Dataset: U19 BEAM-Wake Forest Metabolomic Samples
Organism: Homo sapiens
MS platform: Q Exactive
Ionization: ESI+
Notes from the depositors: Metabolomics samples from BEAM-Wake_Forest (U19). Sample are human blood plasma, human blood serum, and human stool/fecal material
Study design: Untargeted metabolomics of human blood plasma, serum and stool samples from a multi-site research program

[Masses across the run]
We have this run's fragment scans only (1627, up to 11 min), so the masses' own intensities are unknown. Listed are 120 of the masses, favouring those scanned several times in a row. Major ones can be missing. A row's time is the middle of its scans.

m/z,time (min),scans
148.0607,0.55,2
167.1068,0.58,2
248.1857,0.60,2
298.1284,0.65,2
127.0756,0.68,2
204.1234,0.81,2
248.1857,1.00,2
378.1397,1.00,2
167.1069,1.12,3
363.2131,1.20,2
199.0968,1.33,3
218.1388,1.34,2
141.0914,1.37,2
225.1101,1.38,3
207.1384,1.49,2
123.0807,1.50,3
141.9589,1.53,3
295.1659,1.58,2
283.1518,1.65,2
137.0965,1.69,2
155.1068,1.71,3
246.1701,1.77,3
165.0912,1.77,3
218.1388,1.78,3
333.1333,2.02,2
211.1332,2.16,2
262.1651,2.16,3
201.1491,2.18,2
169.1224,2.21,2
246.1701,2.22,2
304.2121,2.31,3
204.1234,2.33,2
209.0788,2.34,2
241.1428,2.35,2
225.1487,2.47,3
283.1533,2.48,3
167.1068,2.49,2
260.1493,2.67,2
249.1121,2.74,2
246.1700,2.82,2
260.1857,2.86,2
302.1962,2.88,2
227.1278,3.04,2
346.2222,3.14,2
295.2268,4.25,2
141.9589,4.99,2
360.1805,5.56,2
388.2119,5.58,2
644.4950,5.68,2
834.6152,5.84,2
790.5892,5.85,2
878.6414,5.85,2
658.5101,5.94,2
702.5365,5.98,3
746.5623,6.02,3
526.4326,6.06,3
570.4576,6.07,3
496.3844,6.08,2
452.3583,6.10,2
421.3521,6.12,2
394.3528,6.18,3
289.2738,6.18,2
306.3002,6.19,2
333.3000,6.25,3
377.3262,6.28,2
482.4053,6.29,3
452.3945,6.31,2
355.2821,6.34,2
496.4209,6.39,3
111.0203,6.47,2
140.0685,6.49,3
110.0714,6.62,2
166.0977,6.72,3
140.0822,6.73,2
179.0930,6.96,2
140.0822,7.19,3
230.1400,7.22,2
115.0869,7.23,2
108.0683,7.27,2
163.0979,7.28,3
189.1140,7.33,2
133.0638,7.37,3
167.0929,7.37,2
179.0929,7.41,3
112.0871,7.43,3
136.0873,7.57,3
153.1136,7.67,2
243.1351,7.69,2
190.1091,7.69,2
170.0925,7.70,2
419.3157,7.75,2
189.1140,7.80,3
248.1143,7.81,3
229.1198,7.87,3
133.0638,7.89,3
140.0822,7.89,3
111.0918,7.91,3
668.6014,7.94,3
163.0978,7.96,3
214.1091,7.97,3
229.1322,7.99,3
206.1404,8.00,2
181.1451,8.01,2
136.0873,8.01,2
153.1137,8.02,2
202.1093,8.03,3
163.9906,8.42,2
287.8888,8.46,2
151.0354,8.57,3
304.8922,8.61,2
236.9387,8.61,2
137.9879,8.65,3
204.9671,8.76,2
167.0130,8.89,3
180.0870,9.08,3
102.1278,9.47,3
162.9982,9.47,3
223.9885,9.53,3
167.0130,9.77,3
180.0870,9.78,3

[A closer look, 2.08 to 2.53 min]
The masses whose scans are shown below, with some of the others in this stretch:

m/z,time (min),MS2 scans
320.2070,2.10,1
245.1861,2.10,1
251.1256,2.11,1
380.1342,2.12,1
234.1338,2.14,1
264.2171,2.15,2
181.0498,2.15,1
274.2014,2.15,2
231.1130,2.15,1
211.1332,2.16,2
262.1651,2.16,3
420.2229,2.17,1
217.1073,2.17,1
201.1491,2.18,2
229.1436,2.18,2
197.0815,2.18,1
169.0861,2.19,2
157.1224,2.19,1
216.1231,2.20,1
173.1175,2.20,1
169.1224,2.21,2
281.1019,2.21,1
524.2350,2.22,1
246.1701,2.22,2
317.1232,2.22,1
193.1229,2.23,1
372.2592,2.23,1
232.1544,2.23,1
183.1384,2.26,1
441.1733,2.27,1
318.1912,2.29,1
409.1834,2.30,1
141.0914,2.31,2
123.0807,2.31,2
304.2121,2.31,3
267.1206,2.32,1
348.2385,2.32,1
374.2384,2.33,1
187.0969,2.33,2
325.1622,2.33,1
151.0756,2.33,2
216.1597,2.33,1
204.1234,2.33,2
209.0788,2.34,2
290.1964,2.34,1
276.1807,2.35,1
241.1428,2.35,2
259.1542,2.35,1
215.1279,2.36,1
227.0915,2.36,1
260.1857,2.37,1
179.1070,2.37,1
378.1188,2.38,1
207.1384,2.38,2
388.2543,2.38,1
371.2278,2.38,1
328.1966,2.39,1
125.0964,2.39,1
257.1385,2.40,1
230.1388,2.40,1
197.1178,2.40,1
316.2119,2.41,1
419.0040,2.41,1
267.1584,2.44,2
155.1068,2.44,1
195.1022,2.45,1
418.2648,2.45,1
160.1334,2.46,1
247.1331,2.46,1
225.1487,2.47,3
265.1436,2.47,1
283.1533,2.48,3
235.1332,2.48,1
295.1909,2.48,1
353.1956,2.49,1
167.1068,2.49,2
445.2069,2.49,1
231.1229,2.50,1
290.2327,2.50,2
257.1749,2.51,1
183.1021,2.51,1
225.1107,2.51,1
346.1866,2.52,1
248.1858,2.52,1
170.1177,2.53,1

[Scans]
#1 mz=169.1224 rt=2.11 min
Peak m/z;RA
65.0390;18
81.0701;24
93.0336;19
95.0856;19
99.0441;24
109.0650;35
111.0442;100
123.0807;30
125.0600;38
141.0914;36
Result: Ion C10H17O2+, likely [M+H]+ of C10H16O2; structure open.
Fragment ions: 65.0390 C5H5+; 81.0701 C6H9+ (C4H8O2 lost); 95.0856 C7H11+ (C3H6O2 lost); 99.0441 C5H7O2+ (C5H10 lost); 109.0650 C7H9O+ (C3H8O lost); 111.0442 C6H7O2+ (C4H10 lost); 123.0807 C8H11O+ (C2H6O lost); 125.0600 C7H9O2+ (C3H8 lost); 141.0914 C8H13O2+ (C2H4 lost)

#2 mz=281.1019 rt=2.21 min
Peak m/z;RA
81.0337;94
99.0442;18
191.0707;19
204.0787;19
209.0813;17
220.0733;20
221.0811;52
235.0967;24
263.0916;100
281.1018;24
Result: Precursor ion composition C14H17O6+; no structure assigned.
Fragment ions: 81.0337 C5H5O+; 99.0442 C5H7O2+; 191.0707 C11H11O3+ (C3H6O3 lost); 204.0787 C12H12O3+•; 209.0813 C11H13O4+ (C3H4O2 lost); 220.0733 C12H12O4+•; 221.0811 C12H13O4+ (C2H4O2 lost); 235.0967 C13H15O4+ (CH2O2 lost); 263.0916 C14H15O5+ (H2O lost); 281.1018 precursor

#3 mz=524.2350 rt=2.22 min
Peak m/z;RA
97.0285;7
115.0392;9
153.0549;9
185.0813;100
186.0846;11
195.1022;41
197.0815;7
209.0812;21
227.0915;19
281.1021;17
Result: Level 3: related to the [M+NH4]+ ion of Kelampayoside A, COc1cc(OC2OC(COC3OCC(O)(CO)C3O)C(O)C(O)C2O)cc(OC)c1OC, with +C2H4 (+28.0313 Da). (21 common, 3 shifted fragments) So [M+NH4]+ of C22H34O13. Treat the relationship as a lead only.
Fragment ions: 97.0285 C5H5O2+; 115.0392 C5H7O3+; 153.0549 C8H9O3+; 185.0813 C9H13O4+; 195.1022 C11H15O3+; 197.0815 C10H13O4+; 209.0812 C11H13O4+; 227.0915 C11H15O5+; 281.1021 C14H17O6+

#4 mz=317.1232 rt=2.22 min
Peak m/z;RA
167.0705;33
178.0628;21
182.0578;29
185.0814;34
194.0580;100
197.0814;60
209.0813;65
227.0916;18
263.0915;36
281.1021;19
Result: Ion C14H21O8+, likely [M+H]+ of C14H20O8; structure open.
Fragment ions: 167.0705 C9H11O3+; 178.0628 C10H10O3+•; 182.0578 C9H10O4+•; 185.0814 C9H13O4+; 194.0580 C10H10O4+•; 197.0814 C10H13O4+; 209.0813 C11H13O4+; 227.0916 C11H15O5+ (C3H6O3 lost); 263.0915 C14H15O5+ (3 H2O lost); 281.1021 C14H17O6+ (2 H2O lost)

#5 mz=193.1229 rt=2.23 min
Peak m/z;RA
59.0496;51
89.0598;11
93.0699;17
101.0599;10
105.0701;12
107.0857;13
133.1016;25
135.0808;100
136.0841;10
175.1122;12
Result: The ion is C12H17O2+.
Fragment ions: 59.0496 C3H7O+; 93.0699 C7H9+; 101.0599 C5H9O2+ (C7H8 lost); 105.0701 C8H9+ (C4H8O2 lost); 107.0857 C8H11+ (C4H6O2 lost); 133.1016 C10H13+ (C2H4O2 lost); 135.0808 C9H11O+ (C3H6O lost); 175.1122 C12H15O+ (H2O lost)

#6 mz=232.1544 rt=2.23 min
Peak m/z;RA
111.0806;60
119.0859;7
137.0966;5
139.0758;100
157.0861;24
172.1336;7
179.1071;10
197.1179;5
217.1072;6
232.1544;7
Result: The ion is C11H22NO4+.
Fragment ions: 111.0806 C7H11O+; 119.0859 C9H11+; 137.0966 C9H13O+; 139.0758 C8H11O2+; 157.0861 C8H13O3+ (C3H9NO lost); 172.1336 C9H18NO2+ (C2H4O2 lost); 179.1071 C11H15O2+ (2 H2O + NH3 lost); 197.1179 C11H17O3+ (H2O + NH3 lost); 232.1544 precursor

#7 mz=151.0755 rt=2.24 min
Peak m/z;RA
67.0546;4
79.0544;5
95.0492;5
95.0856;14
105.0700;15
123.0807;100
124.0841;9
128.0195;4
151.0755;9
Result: The ion is C9H11O2+.
Fragment ions: 67.0546 C5H7+ (C4H4O2 lost); 79.0544 C6H7+ (C3H4O2 lost); 95.0492 C6H7O+ (C3H4O lost); 95.0856 C7H11+ (C2O2 lost); 105.0700 C8H9+ (CH2O2 lost); 123.0807 C8H11O+ (CO lost); 151.0755 precursor

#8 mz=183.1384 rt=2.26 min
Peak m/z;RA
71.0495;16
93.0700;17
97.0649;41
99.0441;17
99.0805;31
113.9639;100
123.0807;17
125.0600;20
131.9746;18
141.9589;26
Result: The ion is C11H19O2+. This scan alone may not settle the call.
Fragment ions: 71.0495 C4H7O+; 93.0700 C7H9+ (C4H10O2 lost); 97.0649 C6H9O+ (C5H10O lost); 99.0441 C5H7O2+ (C6H12 lost); 99.0805 C6H11O+ (C5H8O lost); 123.0807 C8H11O+ (C3H8O lost); 125.0600 C7H9O2+ (C4H10 lost)

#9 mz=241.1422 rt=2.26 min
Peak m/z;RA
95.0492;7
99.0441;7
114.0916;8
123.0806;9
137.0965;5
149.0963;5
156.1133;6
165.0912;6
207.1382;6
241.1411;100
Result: Ion C11H22NaO4+, likely [M+Na]+ of C11H22O4; structure open. This ion alone may not settle the call.
Fragment ions: 95.0492 C6H7O+; 99.0441 C5H7O2+; 123.0806 C8H11O+; 137.0965 C9H13O+; 149.0963 C10H13O+; 241.1411 precursor

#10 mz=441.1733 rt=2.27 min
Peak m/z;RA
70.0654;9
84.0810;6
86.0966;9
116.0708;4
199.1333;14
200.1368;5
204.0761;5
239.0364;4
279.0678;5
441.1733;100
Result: Small ions: 116.0708 C5H10NO2+, 86.0966 C5H12N+, 84.0810 C5H10N+, 70.0654 C4H8N+.

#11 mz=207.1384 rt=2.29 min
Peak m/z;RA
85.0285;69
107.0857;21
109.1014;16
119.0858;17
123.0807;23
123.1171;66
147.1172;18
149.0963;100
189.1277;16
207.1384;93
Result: The ion is C13H19O2+.
Fragment ions: 85.0285 C4H5O2+; 107.0857 C8H11+; 109.1014 C8H13+ (C5H6O2 lost); 119.0858 C9H11+ (C4H8O2 lost); 123.0807 C8H11O+ (C5H8O lost); 123.1171 C9H15+ (C4H4O2 lost); 147.1172 C11H15+ (C2H4O2 lost); 149.0963 C10H13O+ (C3H6O lost); 189.1277 C13H17O+ (H2O lost); 207.1384 precursor

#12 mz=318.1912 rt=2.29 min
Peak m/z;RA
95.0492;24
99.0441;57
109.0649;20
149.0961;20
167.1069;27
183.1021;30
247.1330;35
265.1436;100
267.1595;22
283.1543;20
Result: Ion C15H28NO6+, likely [M+NH4]+ of C15H24O6; structure open.
Fragment ions: 95.0492 C6H7O+; 99.0441 C5H7O2+; 109.0649 C7H9O+; 149.0961 C10H13O+; 167.1069 C10H15O2+; 183.1021 C10H15O3+; 247.1330 C15H19O3+; 265.1436 C15H21O4+ (2 H2O + NH3 lost); 283.1543 C15H23O5+ (H2O + NH3 lost)

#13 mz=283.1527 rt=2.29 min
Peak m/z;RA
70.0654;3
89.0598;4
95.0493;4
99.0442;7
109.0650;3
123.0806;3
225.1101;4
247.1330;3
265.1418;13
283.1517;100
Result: Neutral losses: H2O to 265.1418, 2 H2O to 247.1330. Small ions: 123.0806 C8H11O+, 109.0650 C7H9O+, 99.0442 C5H7O2+, 95.0493 C6H7O+, 89.0598 C4H9O2+, 70.0654 C4H8N+.

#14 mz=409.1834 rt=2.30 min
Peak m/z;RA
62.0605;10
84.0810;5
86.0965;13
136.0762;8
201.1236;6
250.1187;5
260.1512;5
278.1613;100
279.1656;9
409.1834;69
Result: Small ions: 136.0762 C8H10NO+, 86.0965 C5H12N+, 84.0810 C5H10N+, 62.0605 C2H8NO+.

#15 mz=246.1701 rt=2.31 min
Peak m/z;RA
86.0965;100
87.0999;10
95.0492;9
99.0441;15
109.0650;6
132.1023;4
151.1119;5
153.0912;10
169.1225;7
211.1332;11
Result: The ion is C12H24NO4+.
Fragment ions: 86.0965 C5H12N+; 95.0492 C6H7O+; 99.0441 C5H7O2+; 109.0650 C7H9O+; 132.1023 C6H14NO2+; 151.1119 C10H15O+; 153.0912 C9H13O2+; 169.1225 C10H17O2+ (C2H7NO2 lost); 211.1332 C12H19O3+ (H2O + NH3 lost)

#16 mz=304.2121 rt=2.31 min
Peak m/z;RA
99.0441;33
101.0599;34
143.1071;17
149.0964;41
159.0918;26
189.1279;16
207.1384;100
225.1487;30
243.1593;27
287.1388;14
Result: Ion C15H30NO5+, likely [M+NH4]+ of C15H26O5; structure open. This scan alone may not settle the call.
Fragment ions: 99.0441 C5H7O2+; 101.0599 C5H9O2+; 143.1071 C8H15O2+; 149.0964 C10H13O+; 189.1279 C13H17O+; 207.1384 C13H19O2+; 225.1487 C13H21O3+; 243.1593 C13H23O4+ (C2H7NO lost)

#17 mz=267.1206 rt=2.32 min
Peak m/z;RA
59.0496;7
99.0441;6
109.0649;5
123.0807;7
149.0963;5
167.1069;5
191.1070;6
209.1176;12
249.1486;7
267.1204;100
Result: Ion C12H20NaO5+, likely [M+Na]+ of C12H20O5; structure open.
Fragment ions: 59.0496 C3H7O+; 99.0441 C5H7O2+; 109.0649 C7H9O+; 123.0807 C8H11O+; 149.0963 C10H13O+; 167.1069 C10H15O2+; 191.1070 C12H15O2+; 209.1176 C12H17O3+; 267.1204 precursor

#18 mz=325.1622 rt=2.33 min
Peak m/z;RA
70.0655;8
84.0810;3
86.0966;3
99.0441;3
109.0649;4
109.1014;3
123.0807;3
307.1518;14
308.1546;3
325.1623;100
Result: Ion C13H21N6O4+; neutral C13H20N6O4, RDBE 7; structure open.
Fragment ions: 70.0655 C4H8N+; 84.0810 C5H10N+; 86.0966 C5H12N+; 99.0441 C5H7O2+; 109.0649 C7H9O+; 109.1014 C8H13+; 123.0807 C8H11O+; 307.1518 C13H19N6O3+ (H2O lost); 325.1623 precursor

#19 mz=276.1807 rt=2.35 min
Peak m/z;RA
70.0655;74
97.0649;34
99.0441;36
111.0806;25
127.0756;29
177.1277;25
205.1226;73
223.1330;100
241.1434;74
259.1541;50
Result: The ion is C13H26NO5+.
Fragment ions: 97.0649 C6H9O+; 99.0441 C5H7O2+; 111.0806 C7H11O+; 127.0756 C7H11O2+; 177.1277 C12H17O+; 205.1226 C13H17O2+; 223.1330 C13H19O3+ (2 H2O + NH3 lost); 241.1434 C13H21O4+ (H2O + NH3 lost); 259.1541 C13H23O5+ (NH3 lost)

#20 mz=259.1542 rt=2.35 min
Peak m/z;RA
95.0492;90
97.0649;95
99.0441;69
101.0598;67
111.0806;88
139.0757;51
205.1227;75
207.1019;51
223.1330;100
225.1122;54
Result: The ion is C13H23O5+.
Fragment ions: 95.0492 C6H7O+; 97.0649 C6H9O+; 99.0441 C5H7O2+; 101.0598 C5H9O2+; 111.0806 C7H11O+; 139.0757 C8H11O2+; 205.1227 C13H17O2+ (3 H2O lost); 207.1019 C12H15O3+; 223.1330 C13H19O3+ (2 H2O lost); 225.1122 C12H17O4+

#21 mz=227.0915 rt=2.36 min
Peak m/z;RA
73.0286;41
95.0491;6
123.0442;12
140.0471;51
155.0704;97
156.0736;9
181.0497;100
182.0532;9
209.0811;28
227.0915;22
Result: Ion C11H15O5+, likely [M+H]+ of C11H14O5; structure open. Class: Organooxygen compounds.
Fragment ions: 73.0286 C3H5O2+; 95.0491 C6H7O+; 123.0442 C7H7O2+; 140.0471 C7H8O3+•; 155.0704 C8H11O3+ (C3H4O2 lost); 181.0497 C9H9O4+ (C2H6O lost); 209.0811 C11H13O4+ (H2O lost); 227.0915 precursor
Ranked candidates for C11H14O5 [M+H]+: COc1cc(C(=O)CCO)cc(OC)c1O 0.44; COc1cc(C(=O)CCO)cc(CO)c1O 0.03; none of these 0.53

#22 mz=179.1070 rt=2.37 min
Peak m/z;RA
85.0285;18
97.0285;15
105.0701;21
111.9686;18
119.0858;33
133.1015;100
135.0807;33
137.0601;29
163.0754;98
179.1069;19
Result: The ion is C11H15O2+.
Fragment ions: 85.0285 C4H5O2+ (C7H10 lost); 97.0285 C5H5O2+ (C6H10 lost); 105.0701 C8H9+ (C3H6O2 lost); 119.0858 C9H11+ (C2H4O2 lost); 133.1015 C10H13+ (CH2O2 lost); 135.0807 C9H11O+ (C2H4O lost); 137.0601 C8H9O2+ (C3H6 lost); 163.0754 C10H11O2+ (CH4 lost); 179.1069 precursor

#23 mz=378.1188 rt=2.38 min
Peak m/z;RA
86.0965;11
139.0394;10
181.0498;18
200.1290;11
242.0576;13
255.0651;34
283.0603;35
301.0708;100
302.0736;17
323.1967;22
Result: Ion C18H20NO8+, likely [M+NH4]+ of C18H16O8; structure open.
Fragment ions: 139.0394 C7H7O3+; 181.0498 C9H9O4+; 242.0576 C14H10O4+•; 255.0651 C15H11O4+; 283.0603 C16H11O5+; 301.0708 C16H13O6+ (C2H7NO2 lost)

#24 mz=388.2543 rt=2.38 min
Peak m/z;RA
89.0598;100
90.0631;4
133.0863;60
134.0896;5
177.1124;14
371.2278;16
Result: Likely Octaethylene glycol, OCCOCCOCCOCCOCCOCCOCCOCCO (C16H34O9, [M+NH4]+). Class: Organooxygen compounds.
Fragment ions: 89.0598 C4H9O2+ (*CCOCCO); 133.0863 C6H13O3+ (*CCOCCOCCO); 177.1124 C8H17O4+ (*CCOCCOCCOCCO); 371.2278 C16H35O9+ (NH3 lost)
Ranked candidates for C16H34O9 [M+NH4]+: Octaethylene glycol, OCCOCCOCCOCCOCCOCCOCCOCCO 0.75; none of these 0.25

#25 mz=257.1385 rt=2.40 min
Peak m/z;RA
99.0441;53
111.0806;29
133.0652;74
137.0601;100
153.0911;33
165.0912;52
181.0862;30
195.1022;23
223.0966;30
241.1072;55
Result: The ion is C13H21O5+.
Fragment ions: 99.0441 C5H7O2+; 111.0806 C7H11O+; 133.0652 C9H9O+; 137.0601 C8H9O2+; 153.0911 C9H13O2+; 165.0912 C10H13O2+ (C3H8O3 lost); 181.0862 C10H13O3+ (C3H8O2 lost); 195.1022 C11H15O3+ (C2H6O2 lost); 223.0966 C12H15O4+; 241.1072 C12H17O5+ (CH4 lost)

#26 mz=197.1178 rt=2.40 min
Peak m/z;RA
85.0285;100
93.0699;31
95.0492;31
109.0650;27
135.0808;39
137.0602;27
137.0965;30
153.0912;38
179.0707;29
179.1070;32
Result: The ion is C11H17O3+.
Fragment ions: 85.0285 C4H5O2+; 93.0699 C7H9+; 95.0492 C6H7O+; 109.0650 C7H9O+ (C4H8O2 lost); 135.0808 C9H11O+ (C2H6O2 lost); 137.0602 C8H9O2+ (C3H8O lost); 137.0965 C9H13O+ (C2H4O2 lost); 153.0912 C9H13O2+ (C2H4O lost); 179.1070 C11H15O2+ (H2O lost)

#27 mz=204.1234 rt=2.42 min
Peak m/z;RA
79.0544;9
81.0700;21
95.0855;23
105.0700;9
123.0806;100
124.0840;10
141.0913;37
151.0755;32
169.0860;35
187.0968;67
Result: The ion is C9H18NO4+.
Fragment ions: 79.0544 C6H7+; 81.0700 C6H9+; 95.0855 C7H11+; 105.0700 C8H9+; 123.0806 C8H11O+; 141.0913 C8H13O2+ (CH5NO2 lost); 151.0755 C9H11O2+ (2 H2O + NH3 lost); 169.0860 C9H13O3+ (H2O + NH3 lost); 187.0968 C9H15O4+ (NH3 lost)

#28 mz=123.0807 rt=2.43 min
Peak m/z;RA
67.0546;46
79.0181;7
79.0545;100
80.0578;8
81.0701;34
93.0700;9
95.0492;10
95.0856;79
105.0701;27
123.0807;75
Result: The ion is C8H11O+.
Fragment ions: 67.0546 C5H7+ (C3H4O lost); 79.0181 C5H3O+ (C3H8 lost); 79.0545 C6H7+ (C2H4O lost); 81.0701 C6H9+ (C2H2O lost); 93.0700 C7H9+ (CH2O lost); 95.0492 C6H7O+ (C2H4 lost); 95.0856 C7H11+ (CO lost); 105.0701 C8H9+ (H2O lost); 123.0807 precursor

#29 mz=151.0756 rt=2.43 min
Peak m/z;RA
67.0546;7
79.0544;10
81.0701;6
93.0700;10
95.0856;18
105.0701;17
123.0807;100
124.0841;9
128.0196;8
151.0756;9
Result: The ion is C9H11O2+.
Fragment ions: 67.0546 C5H7+ (C4H4O2 lost); 79.0544 C6H7+ (C3H4O2 lost); 81.0701 C6H9+ (C3H2O2 lost); 93.0700 C7H9+ (C2H2O2 lost); 95.0856 C7H11+ (C2O2 lost); 105.0701 C8H9+ (CH2O2 lost); 123.0807 C8H11O+ (CO lost); 151.0756 precursor

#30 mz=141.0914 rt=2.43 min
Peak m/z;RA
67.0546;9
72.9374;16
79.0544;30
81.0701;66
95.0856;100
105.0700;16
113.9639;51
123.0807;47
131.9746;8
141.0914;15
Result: The ion is C8H13O2+.
Fragment ions: 67.0546 C5H7+ (C3H6O2 lost); 79.0544 C6H7+ (C2H6O2 lost); 81.0701 C6H9+ (C2H4O2 lost); 95.0856 C7H11+ (CH2O2 lost); 105.0700 C8H9+ (2 H2O lost); 123.0807 C8H11O+ (H2O lost); 141.0914 precursor

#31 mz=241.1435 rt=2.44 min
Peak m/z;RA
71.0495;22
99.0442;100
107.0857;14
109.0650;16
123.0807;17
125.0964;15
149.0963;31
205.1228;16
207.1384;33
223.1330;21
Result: The ion is C13H21O4+.
Fragment ions: 71.0495 C4H7O+; 99.0442 C5H7O2+; 107.0857 C8H11+; 109.0650 C7H9O+; 123.0807 C8H11O+; 125.0964 C8H13O+; 149.0963 C10H13O+ (C3H8O3 lost); 205.1228 C13H17O2+ (2 H2O lost); 223.1330 C13H19O3+ (H2O lost)

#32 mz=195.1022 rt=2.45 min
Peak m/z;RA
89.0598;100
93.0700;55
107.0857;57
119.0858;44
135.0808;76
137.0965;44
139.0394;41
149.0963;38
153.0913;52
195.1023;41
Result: Ion C11H15O3+, likely [M+H]+ of C11H14O3; structure open.
Fragment ions: 93.0700 C7H9+; 107.0857 C8H11+ (C3H4O3 lost); 119.0858 C9H11+ (C2H4O3 lost); 135.0808 C9H11O+ (C2H4O2 lost); 137.0965 C9H13O+ (C2H2O2 lost); 139.0394 C7H7O3+ (C4H8 lost); 149.0963 C10H13O+ (CH2O2 lost); 153.0913 C9H13O2+ (C2H2O lost); 195.1023 precursor

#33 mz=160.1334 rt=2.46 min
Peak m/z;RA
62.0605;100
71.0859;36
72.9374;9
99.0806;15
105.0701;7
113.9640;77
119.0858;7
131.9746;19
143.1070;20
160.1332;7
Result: The ion is C8H18NO2+. Class: Organonitrogen compounds.
Fragment ions: 62.0605 C2H8NO+ (C6H10O lost); 71.0859 C5H11+ (C3H7NO2 lost); 99.0806 C6H11O+ (C2H7NO lost); 143.1070 C8H15O2+ (NH3 lost); 160.1332 precursor

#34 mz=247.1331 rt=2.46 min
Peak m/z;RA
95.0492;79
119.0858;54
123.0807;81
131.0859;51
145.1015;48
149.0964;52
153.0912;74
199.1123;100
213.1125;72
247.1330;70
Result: The ion is C15H19O3+.
Fragment ions: 95.0492 C6H7O+; 119.0858 C9H11+; 123.0807 C8H11O+; 131.0859 C10H11+; 145.1015 C11H13+; 149.0964 C10H13O+ (C5H6O2 lost); 153.0912 C9H13O2+ (C6H6O lost); 199.1123 C14H15O+ (CH4O2 lost); 247.1330 precursor

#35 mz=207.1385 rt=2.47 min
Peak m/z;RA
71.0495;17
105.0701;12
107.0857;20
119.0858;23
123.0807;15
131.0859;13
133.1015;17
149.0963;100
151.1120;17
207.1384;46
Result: The ion is C13H19O2+.
Fragment ions: 71.0495 C4H7O+; 105.0701 C8H9+; 107.0857 C8H11+; 119.0858 C9H11+ (C4H8O2 lost); 123.0807 C8H11O+ (C5H8O lost); 131.0859 C10H11+ (C3H8O2 lost); 133.1015 C10H13+ (C3H6O2 lost); 149.0963 C10H13O+ (C3H6O lost); 151.1120 C10H15O+ (C3H4O lost); 207.1384 precursor

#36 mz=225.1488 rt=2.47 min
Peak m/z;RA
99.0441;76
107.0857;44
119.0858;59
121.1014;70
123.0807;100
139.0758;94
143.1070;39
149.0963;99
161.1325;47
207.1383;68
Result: The ion is C13H21O3+.
Fragment ions: 99.0441 C5H7O2+; 107.0857 C8H11+; 119.0858 C9H11+; 121.1014 C9H13+; 123.0807 C8H11O+; 139.0758 C8H11O2+ (C5H10O lost); 143.1070 C8H15O2+ (C5H6O lost); 149.0963 C10H13O+ (C3H8O2 lost); 161.1325 C12H17+ (CH2O2 + H2O lost); 207.1383 C13H19O2+ (H2O lost)

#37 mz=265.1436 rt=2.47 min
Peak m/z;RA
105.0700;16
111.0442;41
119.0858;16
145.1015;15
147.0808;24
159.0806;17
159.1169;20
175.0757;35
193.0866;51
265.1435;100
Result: The ion is C15H21O4+.
Fragment ions: 105.0700 C8H9+; 111.0442 C6H7O2+; 119.0858 C9H11+; 145.1015 C11H13+; 147.0808 C10H11O+; 159.0806 C11H11O+; 159.1169 C12H15+; 175.0757 C11H11O2+ (C4H10O2 lost); 193.0866 C11H13O3+ (C4H8O lost); 265.1435 precursor

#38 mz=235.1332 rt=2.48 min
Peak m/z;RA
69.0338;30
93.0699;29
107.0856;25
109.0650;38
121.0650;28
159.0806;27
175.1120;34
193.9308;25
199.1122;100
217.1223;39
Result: The ion is best explained as C14H19O3+.
Fragment ions: 69.0338 C4H5O+; 93.0699 C7H9+; 107.0856 C8H11+; 109.0650 C7H9O+; 121.0650 C8H9O+; 159.0806 C11H11O+ (C3H8O2 lost); 175.1120 C12H15O+ (C2H4O2 lost); 199.1122 C14H15O+ (2 H2O lost); 217.1223 C14H17O2+ (H2O lost)

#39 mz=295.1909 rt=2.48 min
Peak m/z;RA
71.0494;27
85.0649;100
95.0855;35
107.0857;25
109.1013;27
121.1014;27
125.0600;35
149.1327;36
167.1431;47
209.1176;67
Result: Neutral losses: C6H10O4 to 149.1327. Small ions: 167.1431 C11H19O+, 149.1327 C11H17+, 125.0600 C7H9O2+, 121.1014 C9H13+, 109.1013 C8H13+, 107.0857 C8H11+, 95.0855 C7H11+, 85.0649 C5H9O+, 71.0494 C4H7O+.

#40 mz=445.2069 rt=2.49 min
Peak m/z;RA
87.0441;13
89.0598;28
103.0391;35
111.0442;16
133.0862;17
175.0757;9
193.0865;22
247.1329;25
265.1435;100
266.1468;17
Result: Level 3: C21H32O10 | [M+H]+ | C1(OC2OC(CO)C(O)C(O)C2O)CC2(C)COC(C)(C1)C2(O)C=CC(C)=CC(=O)O or isomer. Compound class: Lipids and lipid-like molecules > Prenol lipids.
Fragment ions: 111.0442 C6H7O2+; 175.0757 C11H11O2+; 193.0865 C11H13O3+; 247.1329 C15H19O3+; 265.1435 C15H21O4+

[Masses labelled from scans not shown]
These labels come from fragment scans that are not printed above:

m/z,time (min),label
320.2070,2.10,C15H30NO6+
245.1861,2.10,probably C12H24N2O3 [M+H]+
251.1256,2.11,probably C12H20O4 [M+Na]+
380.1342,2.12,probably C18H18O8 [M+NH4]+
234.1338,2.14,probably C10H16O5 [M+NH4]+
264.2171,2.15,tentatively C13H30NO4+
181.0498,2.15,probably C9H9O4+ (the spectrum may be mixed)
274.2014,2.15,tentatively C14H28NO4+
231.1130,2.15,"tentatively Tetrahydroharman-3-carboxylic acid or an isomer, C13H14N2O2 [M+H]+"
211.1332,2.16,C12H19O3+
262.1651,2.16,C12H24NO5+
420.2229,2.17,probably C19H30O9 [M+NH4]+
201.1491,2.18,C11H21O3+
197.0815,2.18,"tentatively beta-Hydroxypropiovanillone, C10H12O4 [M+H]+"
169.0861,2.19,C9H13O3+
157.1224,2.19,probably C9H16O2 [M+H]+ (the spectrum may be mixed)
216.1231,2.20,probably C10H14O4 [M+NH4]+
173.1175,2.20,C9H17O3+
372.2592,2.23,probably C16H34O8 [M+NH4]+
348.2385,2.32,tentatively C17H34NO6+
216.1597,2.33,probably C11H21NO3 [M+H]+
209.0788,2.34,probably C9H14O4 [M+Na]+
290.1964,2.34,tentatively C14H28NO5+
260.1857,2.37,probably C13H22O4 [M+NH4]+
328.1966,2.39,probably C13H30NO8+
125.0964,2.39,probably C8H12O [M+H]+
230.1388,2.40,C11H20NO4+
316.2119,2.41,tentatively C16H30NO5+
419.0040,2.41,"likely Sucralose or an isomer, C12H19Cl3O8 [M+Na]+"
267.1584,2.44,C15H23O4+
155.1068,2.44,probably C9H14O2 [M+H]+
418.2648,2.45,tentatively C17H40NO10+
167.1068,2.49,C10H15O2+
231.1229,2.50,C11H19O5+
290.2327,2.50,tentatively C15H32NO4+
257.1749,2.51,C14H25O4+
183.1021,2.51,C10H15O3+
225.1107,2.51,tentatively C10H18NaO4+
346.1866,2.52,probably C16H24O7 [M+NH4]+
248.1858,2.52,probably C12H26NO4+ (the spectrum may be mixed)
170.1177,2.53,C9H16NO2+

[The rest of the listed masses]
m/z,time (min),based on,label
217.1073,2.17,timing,probably [M+H]+ of the molecule that gives 234.1338 (C10H16O5)
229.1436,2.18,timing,probably [M+H]+ of the molecule that gives 251.1256 (C12H20O4)
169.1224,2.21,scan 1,probably C10H16O2 [M+H]+
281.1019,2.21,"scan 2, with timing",probably [M+H-2H2O]+ of the molecule that gives 317.1232 (C14H20O8)
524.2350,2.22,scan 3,probably C22H34O13 [M+NH4]+
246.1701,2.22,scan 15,C12H24NO4+
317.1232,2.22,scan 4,probably C14H20O8 [M+H]+
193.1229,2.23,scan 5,C12H17O2+
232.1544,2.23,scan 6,C11H22NO4+
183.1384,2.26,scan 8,probably C11H19O2+
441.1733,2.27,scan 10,unknown
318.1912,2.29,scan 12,probably C15H24O6 [M+NH4]+
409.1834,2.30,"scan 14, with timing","probably [M+K]+ of the molecule that gives 388.2543 (likely Octaethylene glycol), usually a lab contaminant"
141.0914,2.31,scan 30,C8H13O2+
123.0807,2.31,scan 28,C8H11O+
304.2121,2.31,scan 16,probably C15H26O5 [M+NH4]+
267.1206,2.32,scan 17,probably C12H20O5 [M+Na]+
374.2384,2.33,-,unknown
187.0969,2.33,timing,probably [M+H]+ of the molecule that gives 209.0788 (C9H14O4)
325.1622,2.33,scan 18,C13H21N6O4+
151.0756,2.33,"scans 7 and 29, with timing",probably [M+H-2H2O]+ of the molecule that gives 209.0788 (C9H14O4)
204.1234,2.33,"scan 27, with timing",probably [M+NH4]+ of the molecule that gives 209.0788 (C9H14O4)
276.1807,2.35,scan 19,C13H26NO5+
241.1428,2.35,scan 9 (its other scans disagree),probably C11H22O4 [M+Na]+
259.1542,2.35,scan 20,C13H23O5+
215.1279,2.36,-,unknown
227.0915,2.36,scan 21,probably C11H14O5 [M+H]+
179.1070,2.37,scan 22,C11H15O2+
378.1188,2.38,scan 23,probably C18H16O8 [M+NH4]+
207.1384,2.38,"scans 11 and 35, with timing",probably [M+H-2H2O]+ of the molecule that gives 260.1857 (C13H22O4)
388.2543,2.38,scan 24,"likely Octaethylene glycol, C16H34O9 [M+NH4]+, usually a lab contaminant"
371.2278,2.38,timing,"probably [M+H]+ of the molecule that gives 388.2543 (likely Octaethylene glycol), usually a lab contaminant"
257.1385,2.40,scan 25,C13H21O5+
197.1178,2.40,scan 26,C11H17O3+
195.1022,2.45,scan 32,probably C11H14O3 [M+H]+
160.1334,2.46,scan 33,C8H18NO2+
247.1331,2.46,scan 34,C15H19O3+
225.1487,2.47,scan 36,C13H21O3+
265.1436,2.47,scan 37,C15H21O4+
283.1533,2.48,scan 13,unknown
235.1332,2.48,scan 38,C14H19O3+
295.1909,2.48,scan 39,unknown
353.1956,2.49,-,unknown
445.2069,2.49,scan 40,"tentatively CC(C=CC1(O)C2(C)COC1(C)CC(OC1OC(CO)C(O)C(O)C1O)C2)=CC(=O)O or an isomer, C21H32O10 [M+H]+"

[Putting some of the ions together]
- At 2.11 min, 2 masses probably come from one molecule, C12H20O4: 251.1256 [M+Na]+ and 229.1436 [M+H]+.
- At 2.14 min, 2 masses probably come from one molecule, C10H16O5: 234.1338 [M+NH4]+ and 217.1073 [M+H]+.
- At 2.22 min, 2 masses probably come from one molecule, C14H20O8: 317.1232 [M+H]+ and 281.1019 [M+H-2H2O]+.
- At 2.34 min, 4 masses probably come from one molecule, C9H14O4: 209.0788 [M+Na]+, 187.0969 [M+H]+, 204.1234 [M+NH4]+ and 151.0756 [M+H-2H2O]+.
- At 2.37 min, 2 masses probably come from one molecule, C13H22O4: 260.1857 [M+NH4]+ and 207.1384 [M+H-2H2O]+.
- At 2.38 min, 3 masses probably come from one molecule, likely Octaethylene glycol (C16H34O9), usually a lab contaminant: 388.2543 [M+NH4]+, 371.2278 [M+H]+ and 409.1834 [M+K]+.